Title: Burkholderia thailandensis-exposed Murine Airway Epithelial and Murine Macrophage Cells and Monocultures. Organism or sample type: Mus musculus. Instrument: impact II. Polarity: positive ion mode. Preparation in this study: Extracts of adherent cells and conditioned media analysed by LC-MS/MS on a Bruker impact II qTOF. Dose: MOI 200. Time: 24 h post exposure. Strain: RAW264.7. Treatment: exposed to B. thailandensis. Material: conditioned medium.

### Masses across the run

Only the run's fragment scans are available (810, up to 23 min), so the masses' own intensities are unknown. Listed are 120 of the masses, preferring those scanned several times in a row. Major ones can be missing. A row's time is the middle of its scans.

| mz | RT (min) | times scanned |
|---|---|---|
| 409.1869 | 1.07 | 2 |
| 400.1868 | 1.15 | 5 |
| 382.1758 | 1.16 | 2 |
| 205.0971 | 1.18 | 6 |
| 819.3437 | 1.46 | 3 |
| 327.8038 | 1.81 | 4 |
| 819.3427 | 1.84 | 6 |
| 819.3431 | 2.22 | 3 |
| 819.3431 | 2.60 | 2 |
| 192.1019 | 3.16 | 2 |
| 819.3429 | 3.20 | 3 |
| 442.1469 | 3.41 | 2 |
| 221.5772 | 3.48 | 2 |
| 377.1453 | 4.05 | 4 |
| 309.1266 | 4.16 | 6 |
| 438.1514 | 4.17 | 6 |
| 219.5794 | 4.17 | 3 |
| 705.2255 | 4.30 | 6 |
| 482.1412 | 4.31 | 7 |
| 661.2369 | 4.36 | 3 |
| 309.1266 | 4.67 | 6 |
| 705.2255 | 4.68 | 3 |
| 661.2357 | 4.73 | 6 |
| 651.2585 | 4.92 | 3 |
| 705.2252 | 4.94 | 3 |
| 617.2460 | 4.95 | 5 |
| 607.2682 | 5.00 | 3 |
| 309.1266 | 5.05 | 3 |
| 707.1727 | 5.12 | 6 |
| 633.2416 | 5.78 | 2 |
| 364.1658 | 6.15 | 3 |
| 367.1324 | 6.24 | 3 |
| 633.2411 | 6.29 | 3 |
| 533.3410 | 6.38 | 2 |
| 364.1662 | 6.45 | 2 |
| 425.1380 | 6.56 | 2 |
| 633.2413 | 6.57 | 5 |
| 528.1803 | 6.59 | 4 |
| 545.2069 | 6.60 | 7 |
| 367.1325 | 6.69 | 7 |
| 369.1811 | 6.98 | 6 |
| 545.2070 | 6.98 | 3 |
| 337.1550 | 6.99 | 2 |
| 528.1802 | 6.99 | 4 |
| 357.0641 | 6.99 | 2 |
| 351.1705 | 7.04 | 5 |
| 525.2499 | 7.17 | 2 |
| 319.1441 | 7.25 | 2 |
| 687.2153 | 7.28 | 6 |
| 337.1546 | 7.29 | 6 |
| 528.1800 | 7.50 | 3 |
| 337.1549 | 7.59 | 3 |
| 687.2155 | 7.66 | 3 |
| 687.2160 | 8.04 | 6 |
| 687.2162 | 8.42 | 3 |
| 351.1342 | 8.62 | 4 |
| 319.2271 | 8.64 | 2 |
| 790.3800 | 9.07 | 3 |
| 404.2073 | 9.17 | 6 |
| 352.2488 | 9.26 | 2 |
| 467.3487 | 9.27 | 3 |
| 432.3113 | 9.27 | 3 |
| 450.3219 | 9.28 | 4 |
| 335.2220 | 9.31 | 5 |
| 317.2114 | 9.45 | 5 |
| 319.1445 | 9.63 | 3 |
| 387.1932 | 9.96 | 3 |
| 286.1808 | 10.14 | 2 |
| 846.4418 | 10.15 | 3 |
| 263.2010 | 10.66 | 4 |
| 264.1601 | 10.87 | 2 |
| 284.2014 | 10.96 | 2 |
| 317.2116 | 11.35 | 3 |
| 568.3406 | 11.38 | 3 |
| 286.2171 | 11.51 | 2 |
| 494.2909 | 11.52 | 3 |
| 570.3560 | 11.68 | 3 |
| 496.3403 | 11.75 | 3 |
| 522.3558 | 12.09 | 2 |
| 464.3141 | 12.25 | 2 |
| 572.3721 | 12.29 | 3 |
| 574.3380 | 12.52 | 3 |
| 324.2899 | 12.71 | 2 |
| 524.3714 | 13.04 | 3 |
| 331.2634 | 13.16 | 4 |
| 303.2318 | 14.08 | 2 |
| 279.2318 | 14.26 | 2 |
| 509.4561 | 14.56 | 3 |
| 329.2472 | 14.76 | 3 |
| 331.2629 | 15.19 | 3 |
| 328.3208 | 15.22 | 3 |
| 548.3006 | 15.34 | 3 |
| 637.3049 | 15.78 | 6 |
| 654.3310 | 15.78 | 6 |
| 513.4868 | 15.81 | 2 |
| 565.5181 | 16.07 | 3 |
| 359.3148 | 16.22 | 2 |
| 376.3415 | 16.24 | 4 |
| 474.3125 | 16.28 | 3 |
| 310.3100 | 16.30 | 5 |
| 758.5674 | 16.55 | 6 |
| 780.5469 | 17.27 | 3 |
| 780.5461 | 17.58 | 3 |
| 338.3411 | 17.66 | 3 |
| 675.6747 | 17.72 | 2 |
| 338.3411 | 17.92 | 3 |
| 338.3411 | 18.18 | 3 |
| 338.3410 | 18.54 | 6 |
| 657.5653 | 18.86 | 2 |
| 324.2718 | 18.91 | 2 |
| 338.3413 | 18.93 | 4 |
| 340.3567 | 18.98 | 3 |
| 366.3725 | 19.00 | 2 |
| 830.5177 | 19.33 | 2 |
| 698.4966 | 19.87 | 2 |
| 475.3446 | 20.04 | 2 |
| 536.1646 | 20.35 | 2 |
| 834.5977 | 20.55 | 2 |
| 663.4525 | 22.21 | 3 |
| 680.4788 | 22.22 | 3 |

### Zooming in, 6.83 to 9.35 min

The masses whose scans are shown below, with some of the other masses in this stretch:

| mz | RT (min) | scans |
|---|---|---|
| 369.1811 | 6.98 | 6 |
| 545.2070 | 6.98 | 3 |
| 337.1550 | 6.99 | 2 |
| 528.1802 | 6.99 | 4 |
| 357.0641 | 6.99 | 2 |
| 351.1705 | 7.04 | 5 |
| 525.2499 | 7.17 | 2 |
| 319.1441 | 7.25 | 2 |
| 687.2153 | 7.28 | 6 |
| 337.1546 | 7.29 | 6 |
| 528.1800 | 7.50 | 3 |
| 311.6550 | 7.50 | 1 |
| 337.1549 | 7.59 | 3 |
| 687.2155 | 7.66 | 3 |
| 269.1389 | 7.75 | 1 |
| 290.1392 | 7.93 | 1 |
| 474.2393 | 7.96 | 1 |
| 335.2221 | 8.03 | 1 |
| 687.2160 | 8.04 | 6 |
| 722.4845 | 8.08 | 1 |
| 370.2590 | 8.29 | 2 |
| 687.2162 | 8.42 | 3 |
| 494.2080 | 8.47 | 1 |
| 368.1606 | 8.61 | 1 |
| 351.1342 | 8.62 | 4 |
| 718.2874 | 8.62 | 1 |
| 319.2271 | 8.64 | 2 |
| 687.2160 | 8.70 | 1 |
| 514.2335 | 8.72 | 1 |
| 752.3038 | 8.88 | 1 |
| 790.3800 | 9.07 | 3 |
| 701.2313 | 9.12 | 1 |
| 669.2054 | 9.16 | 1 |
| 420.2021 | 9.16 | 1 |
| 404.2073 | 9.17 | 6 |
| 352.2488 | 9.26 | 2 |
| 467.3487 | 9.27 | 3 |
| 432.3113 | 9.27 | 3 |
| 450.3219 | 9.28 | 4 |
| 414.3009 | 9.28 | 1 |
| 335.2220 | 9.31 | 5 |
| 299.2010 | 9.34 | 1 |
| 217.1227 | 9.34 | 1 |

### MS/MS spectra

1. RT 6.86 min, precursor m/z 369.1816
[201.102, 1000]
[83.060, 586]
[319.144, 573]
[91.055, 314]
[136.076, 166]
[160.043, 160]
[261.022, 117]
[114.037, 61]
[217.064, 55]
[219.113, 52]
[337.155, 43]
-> Ion C21H25N2O4+, likely [M+H]+ of C21H24N2O4; structure open. (p = 0.87).
Peak assignments: 83.060 C4H7N2+ | 91.055 C7H7+ | 136.076 C8H10NO+ | 201.102 C12H13N2O+ | 219.113 C12H15N2O2+ | 319.144 C20H19N2O2+ | 337.155 C20H21N2O3+

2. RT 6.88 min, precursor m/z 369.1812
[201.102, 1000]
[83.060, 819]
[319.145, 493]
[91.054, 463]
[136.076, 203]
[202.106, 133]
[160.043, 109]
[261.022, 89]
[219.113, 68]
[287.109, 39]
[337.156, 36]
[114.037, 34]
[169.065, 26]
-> Ion C21H25N2O4+, likely [M+H]+ of C21H24N2O4; structure open. (p = 0.87).
Peak assignments: 83.060 C4H7N2+ | 91.054 C7H7+ | 136.076 C8H10NO+ | 201.102 C12H13N2O+ | 219.113 C12H15N2O2+ | 319.145 C20H19N2O2+

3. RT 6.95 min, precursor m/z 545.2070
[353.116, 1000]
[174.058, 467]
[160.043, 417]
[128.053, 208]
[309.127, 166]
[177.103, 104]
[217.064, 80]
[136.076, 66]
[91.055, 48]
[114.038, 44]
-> Ion formula probably C26H33N4O7S+. Another ion of the same compound would help confirm this. (p = 0.89).
Peak assignments: 91.055 C7H7+ | 114.038 C5H8NS+ | 128.053 C6H10NS+ | 136.076 C8H10NO+ | 160.043 C6H10NO2S+ | 174.058 C7H12NO2S+ | 177.103 C10H13N2O+

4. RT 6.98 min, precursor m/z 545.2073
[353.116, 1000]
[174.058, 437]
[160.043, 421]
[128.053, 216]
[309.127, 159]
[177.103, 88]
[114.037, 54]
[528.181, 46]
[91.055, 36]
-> Ion formula probably C26H33N4O7S+. Another ion of the same compound would help confirm this. (p = 0.82).
Peak assignments: 114.037 C5H8NS+ | 128.053 C6H10NS+ | 160.043 C6H10NO2S+ | 174.058 C7H12NO2S+ | 177.103 C10H13N2O+ | 528.181 C26H30N3O7S+

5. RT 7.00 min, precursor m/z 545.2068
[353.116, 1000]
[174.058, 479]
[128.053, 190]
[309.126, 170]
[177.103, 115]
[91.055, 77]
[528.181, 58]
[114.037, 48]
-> Ion formula probably C26H33N4O7S+. Another ion of the same compound would help confirm this. (p = 0.78).
Peak assignments: 91.055 C7H7+ | 114.037 C5H8NS+ | 128.053 C6H10NS+ | 174.058 C7H12NO2S+ | 177.103 C10H13N2O+ | 528.181 C26H30N3O7S+

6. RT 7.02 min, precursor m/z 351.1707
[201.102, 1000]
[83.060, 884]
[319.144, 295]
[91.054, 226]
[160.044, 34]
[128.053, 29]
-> Elutes with scan 1, and together they fit one molecule, C21H24N2O4, as [M+H]+ there and [M+H-H2O]+ here. The ion is then C21H23N2O3+.
Peak assignments: 83.060 C4H7N2+ | 91.054 C7H7+ | 201.102 C12H13N2O+ | 319.144 C20H19N2O2+

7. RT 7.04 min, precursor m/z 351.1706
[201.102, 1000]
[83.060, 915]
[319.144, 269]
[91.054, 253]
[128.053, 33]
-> Appears at about the same time as scan 1, and together they fit one molecule, C21H24N2O4, as [M+H]+ there and [M+H-H2O]+ here. The ion is then C21H23N2O3+.
Peak assignments: 83.060 C4H7N2+ | 91.054 C7H7+ | 201.102 C12H13N2O+ | 319.144 C20H19N2O2+

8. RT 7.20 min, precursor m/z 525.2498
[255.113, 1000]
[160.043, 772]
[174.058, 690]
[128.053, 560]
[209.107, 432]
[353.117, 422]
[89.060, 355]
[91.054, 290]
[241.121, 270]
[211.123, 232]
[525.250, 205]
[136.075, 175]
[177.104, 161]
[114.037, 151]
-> By mass alone: 91.054 C7H7+, 89.060 C4H9O2+. Possible markers: 91.054 (benzyl or tropylium), 89.060 (polyethylene glycol unit).

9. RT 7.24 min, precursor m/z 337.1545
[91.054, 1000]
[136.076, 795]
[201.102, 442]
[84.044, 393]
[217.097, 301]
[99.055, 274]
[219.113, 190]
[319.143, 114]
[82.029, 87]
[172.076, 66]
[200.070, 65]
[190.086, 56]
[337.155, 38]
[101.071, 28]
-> Composition C20H21N2O3+; not identified further. (p = 0.98).
Peak assignments: 82.029 C4H4NO+ | 84.044 C4H6NO+ | 91.054 C7H7+ | 99.055 C4H7N2O+ | 136.076 C8H10NO+ | 172.076 C11H10NO+ | 190.086 C11H12NO2+ | 200.070 C12H10NO2+ | 201.102 C12H13N2O+ | 217.097 C12H13N2O2+ | 219.113 C12H15N2O2+ | 319.143 C20H19N2O2+ | 337.155 precursor

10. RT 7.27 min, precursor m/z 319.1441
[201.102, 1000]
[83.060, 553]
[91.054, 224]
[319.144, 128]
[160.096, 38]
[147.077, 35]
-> Composition C20H19N2O2+; not identified further. Another ion of the same compound would help confirm this. (p = 0.95).
Peak assignments: 83.060 C4H7N2+ | 91.054 C7H7+ | 201.102 C12H13N2O+ | 319.144 precursor

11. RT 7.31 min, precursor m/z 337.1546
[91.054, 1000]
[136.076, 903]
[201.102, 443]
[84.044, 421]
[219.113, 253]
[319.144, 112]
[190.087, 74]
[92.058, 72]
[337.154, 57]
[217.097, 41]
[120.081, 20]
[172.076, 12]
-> Composition C20H21N2O3+; not identified further. (p = 0.98).
Peak assignments: 84.044 C4H6NO+ | 91.054 C7H7+ | 136.076 C8H10NO+ | 190.087 C11H12NO2+ | 201.102 C12H13N2O+ | 217.097 C12H13N2O2+ | 219.113 C12H15N2O2+ | 319.144 C20H19N2O2+ | 337.154 precursor

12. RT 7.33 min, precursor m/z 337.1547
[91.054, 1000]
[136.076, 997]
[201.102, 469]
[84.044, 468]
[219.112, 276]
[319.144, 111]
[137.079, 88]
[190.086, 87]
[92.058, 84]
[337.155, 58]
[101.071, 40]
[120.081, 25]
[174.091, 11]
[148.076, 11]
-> Composition C20H21N2O3+; not identified further. (p = 0.98).
Peak assignments: 84.044 C4H6NO+ | 91.054 C7H7+ | 101.071 C4H9N2O+ | 136.076 C8H10NO+ | 190.086 C11H12NO2+ | 201.102 C12H13N2O+ | 219.112 C12H15N2O2+ | 319.144 C20H19N2O2+ | 337.155 precursor

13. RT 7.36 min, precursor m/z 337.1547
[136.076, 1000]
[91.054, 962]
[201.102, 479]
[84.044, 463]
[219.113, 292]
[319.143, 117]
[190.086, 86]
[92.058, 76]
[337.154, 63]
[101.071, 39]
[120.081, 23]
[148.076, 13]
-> Composition C20H21N2O3+; not identified further. (p = 0.98).
Peak assignments: 84.044 C4H6NO+ | 91.054 C7H7+ | 136.076 C8H10NO+ | 190.086 C11H12NO2+ | 201.102 C12H13N2O+ | 219.113 C12H15N2O2+ | 319.143 C20H19N2O2+ | 337.154 precursor

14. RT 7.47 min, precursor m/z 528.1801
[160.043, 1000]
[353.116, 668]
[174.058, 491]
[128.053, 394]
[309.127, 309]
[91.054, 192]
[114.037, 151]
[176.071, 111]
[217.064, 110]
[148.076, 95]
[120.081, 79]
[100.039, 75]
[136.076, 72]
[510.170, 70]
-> Ion C26H30N3O7S+, likely [M+H]+ of C26H29N3O7S; structure open. (p = 0.94). Class: Peptidomimetics.
Peak assignments: 91.054 C7H7+ | 100.039 C4H6NO2+ | 114.037 C5H8NS+ | 120.081 C8H10N+ | 128.053 C6H10NS+ | 136.076 C8H10NO+ | 148.076 C9H10NO+ | 160.043 C6H10NO2S+ | 174.058 C7H12NO2S+ | 176.071 C10H10NO2+ | 510.170 C26H28N3O6S+
Structure candidates for C26H29N3O7S [M+H]+, most likely first: CC1(C)SC(C(NC(=O)Cc2ccccc2)C(=O)O)N(C(=O)CNC(=O)Cc2ccccc2)C1C(=O)O, p=0.19 | not listed, p=0.81

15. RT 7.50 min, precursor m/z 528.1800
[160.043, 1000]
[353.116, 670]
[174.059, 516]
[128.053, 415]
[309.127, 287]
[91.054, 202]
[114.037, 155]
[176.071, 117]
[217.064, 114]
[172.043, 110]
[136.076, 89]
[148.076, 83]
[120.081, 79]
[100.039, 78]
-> Ion C26H30N3O7S+, likely [M+H]+ of C26H29N3O7S; structure open. (p = 0.93). Class: Peptidomimetics.
Peak assignments: 91.054 C7H7+ | 100.039 C4H6NO2+ | 114.037 C5H8NS+ | 120.081 C8H10N+ | 128.053 C6H10NS+ | 136.076 C8H10NO+ | 148.076 C9H10NO+ | 160.043 C6H10NO2S+ | 172.043 C7H10NO2S+ | 174.059 C7H12NO2S+ | 176.071 C10H10NO2+
Structure candidates for C26H29N3O7S [M+H]+, most likely first: CC1(C)SC(C(NC(=O)Cc2ccccc2)C(=O)O)N(C(=O)CNC(=O)Cc2ccccc2)C1C(=O)O, p=0.19 | not listed, p=0.81

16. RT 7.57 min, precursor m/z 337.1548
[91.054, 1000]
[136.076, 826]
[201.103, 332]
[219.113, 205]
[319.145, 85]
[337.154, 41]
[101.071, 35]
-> Composition C20H21N2O3+; not identified further. (p = 0.98).
Peak assignments: 91.054 C7H7+ | 136.076 C8H10NO+ | 201.103 C12H13N2O+ | 219.113 C12H15N2O2+ | 319.145 C20H19N2O2+ | 337.154 precursor

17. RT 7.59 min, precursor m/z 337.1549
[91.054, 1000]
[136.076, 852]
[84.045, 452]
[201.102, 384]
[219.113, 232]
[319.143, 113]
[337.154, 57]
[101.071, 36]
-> Composition C20H21N2O3+; not identified further. (p = 0.98).
Peak assignments: 84.045 C4H6NO+ | 91.054 C7H7+ | 136.076 C8H10NO+ | 201.102 C12H13N2O+ | 219.113 C12H15N2O2+ | 319.143 C20H19N2O2+ | 337.154 precursor

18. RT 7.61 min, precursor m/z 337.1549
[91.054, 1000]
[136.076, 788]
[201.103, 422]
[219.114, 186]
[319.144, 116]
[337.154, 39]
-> Composition C20H21N2O3+; not identified further. (p = 0.98).
Peak assignments: 91.054 C7H7+ | 136.076 C8H10NO+ | 201.103 C12H13N2O+ | 219.114 C12H15N2O2+ | 319.144 C20H19N2O2+ | 337.154 precursor

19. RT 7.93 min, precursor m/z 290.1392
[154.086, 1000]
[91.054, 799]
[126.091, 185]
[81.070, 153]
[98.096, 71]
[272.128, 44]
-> Composition C16H20NO4+; not identified further. (p = 0.98).
Peak assignments: 81.070 C6H9+ | 91.054 C7H7+ | 98.096 C6H12N+ | 126.091 C7H12NO+ | 154.086 C8H12NO2+ | 272.128 C16H18NO3+

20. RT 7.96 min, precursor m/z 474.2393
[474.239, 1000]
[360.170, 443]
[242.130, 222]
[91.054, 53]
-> Ion formula probably C28H32N3O4+. (p = 0.64).
Peak assignments: 91.054 C7H7+ | 242.130 C14H16N3O+ | 360.170 C22H22N3O2+ | 474.239 precursor

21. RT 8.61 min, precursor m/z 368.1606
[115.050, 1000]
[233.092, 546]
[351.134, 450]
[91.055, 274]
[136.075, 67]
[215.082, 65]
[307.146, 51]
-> Ion C20H22N3O4+, likely [M+H]+ of C20H21N3O4; structure open. (p = 0.89).
Peak assignments: 91.055 C7H7+ | 115.050 C4H7N2O2+ | 136.075 C8H10NO+ | 215.082 C12H11N2O2+ | 233.092 C12H13N2O3+ | 307.146 C19H19N2O2+ | 351.134 C20H19N2O4+

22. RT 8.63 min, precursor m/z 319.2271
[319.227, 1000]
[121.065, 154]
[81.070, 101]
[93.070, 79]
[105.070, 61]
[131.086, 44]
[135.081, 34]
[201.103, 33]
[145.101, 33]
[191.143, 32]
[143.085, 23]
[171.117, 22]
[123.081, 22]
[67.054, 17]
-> Composition C20H31O3+; not identified further. (p = 1.00).
Peak assignments: 67.054 C5H7+ | 81.070 C6H9+ | 93.070 C7H9+ | 105.070 C8H9+ | 121.065 C8H9O+ | 123.081 C8H11O+ | 131.086 C10H11+ | 135.081 C9H11O+ | 143.085 C11H11+ | 145.101 C11H13+ | 171.117 C13H15+ | 191.143 C13H19O+ | 319.227 precursor
Structure candidates, most likely first: CCCCCCC=CC1=C(CC=CCCCC(=O)O)C(=O)CC1 as [M+H]+, p=0.13 | Prostaglandin A1, CCCCCC(O)C=CC1C=CC(=O)C1CCCCCCC(=O)O as [M+H-H2O]+, p=0.05 | CCCCCC=CC=C1C(=O)CCC1CC=CCCCC(=O)O as [M+H]+, p=0.04 | CCCCCC(O)C=CC1=C(CCCCCCC(=O)O)CCC1=O as [M+H-H2O]+, p=0.03 | not listed, p=0.75

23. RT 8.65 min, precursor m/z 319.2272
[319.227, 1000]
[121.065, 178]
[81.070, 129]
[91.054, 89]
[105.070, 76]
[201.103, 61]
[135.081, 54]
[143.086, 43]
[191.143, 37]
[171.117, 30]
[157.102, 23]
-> Composition C20H31O3+; not identified further. (p = 1.00).
Peak assignments: 81.070 C6H9+ | 91.054 C7H7+ | 105.070 C8H9+ | 121.065 C8H9O+ | 135.081 C9H11O+ | 143.086 C11H11+ | 157.102 C12H13+ | 171.117 C13H15+ | 191.143 C13H19O+ | 319.227 precursor
Structure candidates, most likely first: CCCCCCC=CC1=C(CC=CCCCC(=O)O)C(=O)CC1 as [M+H]+, p=0.13 | Prostaglandin A1, CCCCCC(O)C=CC1C=CC(=O)C1CCCCCCC(=O)O as [M+H-H2O]+, p=0.05 | CCCCCC=CC=C1C(=O)CCC1CC=CCCCC(=O)O as [M+H]+, p=0.04 | CCCCCC(O)C=CC1=C(CCCCCCC(=O)O)CCC1=O as [M+H-H2O]+, p=0.03 | not listed, p=0.75

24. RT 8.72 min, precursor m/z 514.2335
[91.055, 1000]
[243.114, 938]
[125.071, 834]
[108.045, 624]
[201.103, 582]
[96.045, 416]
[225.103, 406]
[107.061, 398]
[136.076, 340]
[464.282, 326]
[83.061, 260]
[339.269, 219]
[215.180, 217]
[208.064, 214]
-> Ion formula probably C30H32N3O5+. (p = 0.51).
Peak assignments: 83.061 C4H7N2+ | 91.055 C7H7+ | 96.045 C5H6NO+ | 107.061 C6H7N2+ | 108.045 C6H6NO+ | 125.071 C6H9N2O+ | 136.076 C8H10NO+ | 201.103 C12H13N2O+ | 208.064 C13H8N2O+• | 215.180 C16H23+ | 225.103 C14H13N2O+ | 243.114 C14H15N2O2+

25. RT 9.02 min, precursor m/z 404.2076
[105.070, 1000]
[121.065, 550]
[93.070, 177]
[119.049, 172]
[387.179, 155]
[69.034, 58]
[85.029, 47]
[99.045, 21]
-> Ion C22H30NO6+, likely [M+NH4]+ of C22H26O6; structure open. (p = 0.95).
Peak assignments: 69.034 C4H5O+ | 85.029 C4H5O2+ | 93.070 C7H9+ | 105.070 C8H9+ | 119.049 C8H7O+ | 121.065 C8H9O+ | 387.179 C22H27O6+
Structure candidates for C22H26O6 [M+NH4]+, most likely first: Cc1ccc(C2OC3COC(c4ccc(C)cc4)OC3C(C(O)CO)O2)cc1, p=0.47 | Cc1ccc(C2OCC(C(O)C(O)C3COC(c4ccc(C)cc4)O3)O2)cc1, p=0.09 | Cc1ccccc1C1OC2COC(c3ccccc3C)OC2C(C(O)CO)O1, p=0.04 | Cc1ccc(C2OCC(C3OC(c4ccc(C)cc4)OC3C(O)CO)O2)cc1, p=0.03 | not listed, p=0.37

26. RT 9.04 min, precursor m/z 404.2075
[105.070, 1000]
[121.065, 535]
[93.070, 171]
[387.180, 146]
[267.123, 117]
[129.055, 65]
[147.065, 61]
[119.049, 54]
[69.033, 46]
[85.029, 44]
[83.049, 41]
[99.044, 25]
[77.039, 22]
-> Composition C22H30NO6+; not identified further. (p = 1.00).
Peak assignments: 69.033 C4H5O+ | 83.049 C5H7O+ | 85.029 C4H5O2+ | 93.070 C7H9+ | 105.070 C8H9+ | 119.049 C8H7O+ | 121.065 C8H9O+ | 129.055 C6H9O3+ | 147.065 C6H11O4+ | 267.123 C14H19O5+ | 387.180 C22H27O6+

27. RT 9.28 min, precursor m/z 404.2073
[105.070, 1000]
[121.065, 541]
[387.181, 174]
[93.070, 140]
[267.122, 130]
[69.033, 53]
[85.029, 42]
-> Ion C22H30NO6+, likely [M+NH4]+ of C22H26O6; structure open. (p = 0.94).
Peak assignments: 69.033 C4H5O+ | 85.029 C4H5O2+ | 93.070 C7H9+ | 105.070 C8H9+ | 121.065 C8H9O+ | 267.122 C14H19O5+ | 387.181 C22H27O6+
Structure candidates for C22H26O6 [M+NH4]+, most likely first: Cc1ccc(C2OC3COC(c4ccc(C)cc4)OC3C(C(O)CO)O2)cc1, p=0.47 | Cc1ccc(C2OCC(C(O)C(O)C3COC(c4ccc(C)cc4)O3)O2)cc1, p=0.09 | Cc1ccccc1C1OC2COC(c3ccccc3C)OC2C(C(O)CO)O1, p=0.04 | Cc1ccc(C2OCC(C3OC(c4ccc(C)cc4)OC3C(O)CO)O2)cc1, p=0.03 | not listed, p=0.37

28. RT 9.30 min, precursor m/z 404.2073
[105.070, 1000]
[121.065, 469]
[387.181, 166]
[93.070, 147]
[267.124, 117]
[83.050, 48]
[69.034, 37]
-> Ion C22H30NO6+, likely [M+NH4]+ of C22H26O6; structure open. (p = 0.94).
Peak assignments: 83.050 C5H7O+ | 93.070 C7H9+ | 105.070 C8H9+ | 121.065 C8H9O+ | 267.124 C14H19O5+ | 387.181 C22H27O6+
Structure candidates for C22H26O6 [M+NH4]+, most likely first: Cc1ccc(C2OC3COC(c4ccc(C)cc4)OC3C(C(O)CO)O2)cc1, p=0.47 | Cc1ccc(C2OCC(C(O)C(O)C3COC(c4ccc(C)cc4)O3)O2)cc1, p=0.09 | Cc1ccccc1C1OC2COC(c3ccccc3C)OC2C(C(O)CO)O1, p=0.04 | Cc1ccc(C2OCC(C3OC(c4ccc(C)cc4)OC3C(O)CO)O2)cc1, p=0.03 | not listed, p=0.37

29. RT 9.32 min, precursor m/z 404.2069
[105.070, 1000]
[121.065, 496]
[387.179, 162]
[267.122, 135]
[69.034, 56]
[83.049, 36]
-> Ion C22H30NO6+, likely [M+NH4]+ of C22H26O6; structure open. (p = 0.94).
Peak assignments: 69.034 C4H5O+ | 105.070 C8H9+ | 121.065 C8H9O+ | 267.122 C14H19O5+ | 387.179 C22H27O6+
Structure candidates for C22H26O6 [M+NH4]+, most likely first: Cc1ccc(C2OC3COC(c4ccc(C)cc4)OC3C(C(O)CO)O2)cc1, p=0.47 | Cc1ccc(C2OCC(C(O)C(O)C3COC(c4ccc(C)cc4)O3)O2)cc1, p=0.09 | Cc1ccccc1C1OC2COC(c3ccccc3C)OC2C(C(O)CO)O1, p=0.04 | Cc1ccc(C2OCC(C3OC(c4ccc(C)cc4)OC3C(O)CO)O2)cc1, p=0.03 | not listed, p=0.37

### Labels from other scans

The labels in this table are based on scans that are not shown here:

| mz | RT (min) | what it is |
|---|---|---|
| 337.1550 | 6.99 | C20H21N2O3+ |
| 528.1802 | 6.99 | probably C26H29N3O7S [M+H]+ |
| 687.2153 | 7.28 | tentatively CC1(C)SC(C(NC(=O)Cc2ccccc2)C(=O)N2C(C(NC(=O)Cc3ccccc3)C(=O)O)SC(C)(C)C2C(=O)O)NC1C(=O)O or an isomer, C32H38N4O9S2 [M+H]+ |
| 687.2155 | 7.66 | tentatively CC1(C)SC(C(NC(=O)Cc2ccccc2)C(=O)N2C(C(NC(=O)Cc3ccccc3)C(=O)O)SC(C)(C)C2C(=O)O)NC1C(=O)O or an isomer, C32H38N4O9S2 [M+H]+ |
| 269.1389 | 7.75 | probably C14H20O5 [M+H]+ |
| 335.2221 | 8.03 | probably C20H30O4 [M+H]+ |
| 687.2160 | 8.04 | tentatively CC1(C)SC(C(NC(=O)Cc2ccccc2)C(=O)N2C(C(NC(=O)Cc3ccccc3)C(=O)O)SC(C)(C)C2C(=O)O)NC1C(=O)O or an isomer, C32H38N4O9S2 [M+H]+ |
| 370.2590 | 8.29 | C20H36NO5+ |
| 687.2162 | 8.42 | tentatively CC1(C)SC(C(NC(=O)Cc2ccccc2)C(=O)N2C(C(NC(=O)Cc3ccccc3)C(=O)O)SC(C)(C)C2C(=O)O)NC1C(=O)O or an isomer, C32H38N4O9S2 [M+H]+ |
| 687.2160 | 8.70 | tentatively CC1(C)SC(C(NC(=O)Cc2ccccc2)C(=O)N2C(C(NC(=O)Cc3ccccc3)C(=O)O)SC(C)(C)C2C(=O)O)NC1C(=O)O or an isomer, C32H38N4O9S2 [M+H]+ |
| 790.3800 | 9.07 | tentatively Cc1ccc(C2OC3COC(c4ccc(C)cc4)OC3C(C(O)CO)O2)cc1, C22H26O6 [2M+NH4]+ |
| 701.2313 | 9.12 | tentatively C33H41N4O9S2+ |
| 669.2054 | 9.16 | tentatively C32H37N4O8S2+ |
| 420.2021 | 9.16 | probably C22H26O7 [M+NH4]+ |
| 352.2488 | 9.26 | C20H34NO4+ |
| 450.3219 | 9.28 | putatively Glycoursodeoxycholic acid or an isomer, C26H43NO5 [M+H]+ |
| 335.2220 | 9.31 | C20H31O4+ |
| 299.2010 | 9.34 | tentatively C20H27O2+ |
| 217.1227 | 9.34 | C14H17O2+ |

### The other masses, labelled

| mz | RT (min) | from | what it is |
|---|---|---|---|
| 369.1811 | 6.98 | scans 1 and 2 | probably C21H24N2O4 [M+H]+ |
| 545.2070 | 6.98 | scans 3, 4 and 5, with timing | probably [M+NH4]+ of the molecule that gives 528.1802 (C26H29N3O7S) |
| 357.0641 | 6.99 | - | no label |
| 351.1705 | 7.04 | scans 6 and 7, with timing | probably [M+H-H2O]+ of the molecule that gives 369.1811 (C21H24N2O4) |
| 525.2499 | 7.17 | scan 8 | no label |
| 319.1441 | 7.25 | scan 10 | probably C20H19N2O2+ |
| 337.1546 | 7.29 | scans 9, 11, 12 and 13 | C20H21N2O3+ |
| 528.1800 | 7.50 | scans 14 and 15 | probably C26H29N3O7S [M+H]+ |
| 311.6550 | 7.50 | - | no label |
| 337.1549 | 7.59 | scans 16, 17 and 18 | C20H21N2O3+ |
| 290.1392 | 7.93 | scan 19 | C16H20NO4+ |
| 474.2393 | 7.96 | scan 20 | tentatively C28H32N3O4+ |
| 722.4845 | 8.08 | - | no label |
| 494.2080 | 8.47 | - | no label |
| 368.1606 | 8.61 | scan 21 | probably C20H21N3O4 [M+H]+ |
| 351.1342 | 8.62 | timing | probably [M+H-NH3]+ of the molecule that gives 368.1606 (C20H21N3O4) |
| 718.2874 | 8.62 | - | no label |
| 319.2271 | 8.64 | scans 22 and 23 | C20H31O3+ |
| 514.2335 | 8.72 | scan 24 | tentatively C30H32N3O5+ |
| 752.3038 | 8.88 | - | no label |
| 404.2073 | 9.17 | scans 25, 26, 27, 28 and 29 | probably C22H26O6 [M+NH4]+ |
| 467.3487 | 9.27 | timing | probably [M+NH4]+ of the molecule that gives 450.3219 (putatively Glycoursodeoxycholic acid or an isomer) |
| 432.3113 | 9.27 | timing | probably [M+H-H2O]+ of the molecule that gives 450.3219 (putatively Glycoursodeoxycholic acid or an isomer) |
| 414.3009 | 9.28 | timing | probably [M+H-2H2O]+ of the molecule that gives 450.3219 (putatively Glycoursodeoxycholic acid or an isomer) |

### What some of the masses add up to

- At 6.98 min, 2 masses probably come from one molecule, C21H24N2O4: 369.1811 [M+H]+ and 351.1705 [M+H-H2O]+.
- At 6.99 min, 2 masses probably come from one molecule, C26H29N3O7S: 528.1802 [M+H]+ and 545.2070 [M+NH4]+.
- At 8.61 min, 2 masses probably come from one molecule, C20H21N3O4: 368.1606 [M+H]+ and 351.1342 [M+H-NH3]+.
- At 9.28 min, 4 masses probably come from one molecule, putatively Glycoursodeoxycholic acid or an isomer (C26H43NO5): 450.3219 [M+H]+, 467.3487 [M+NH4]+, 432.3113 [M+H-H2O]+ and 414.3009 [M+H-2H2O]+.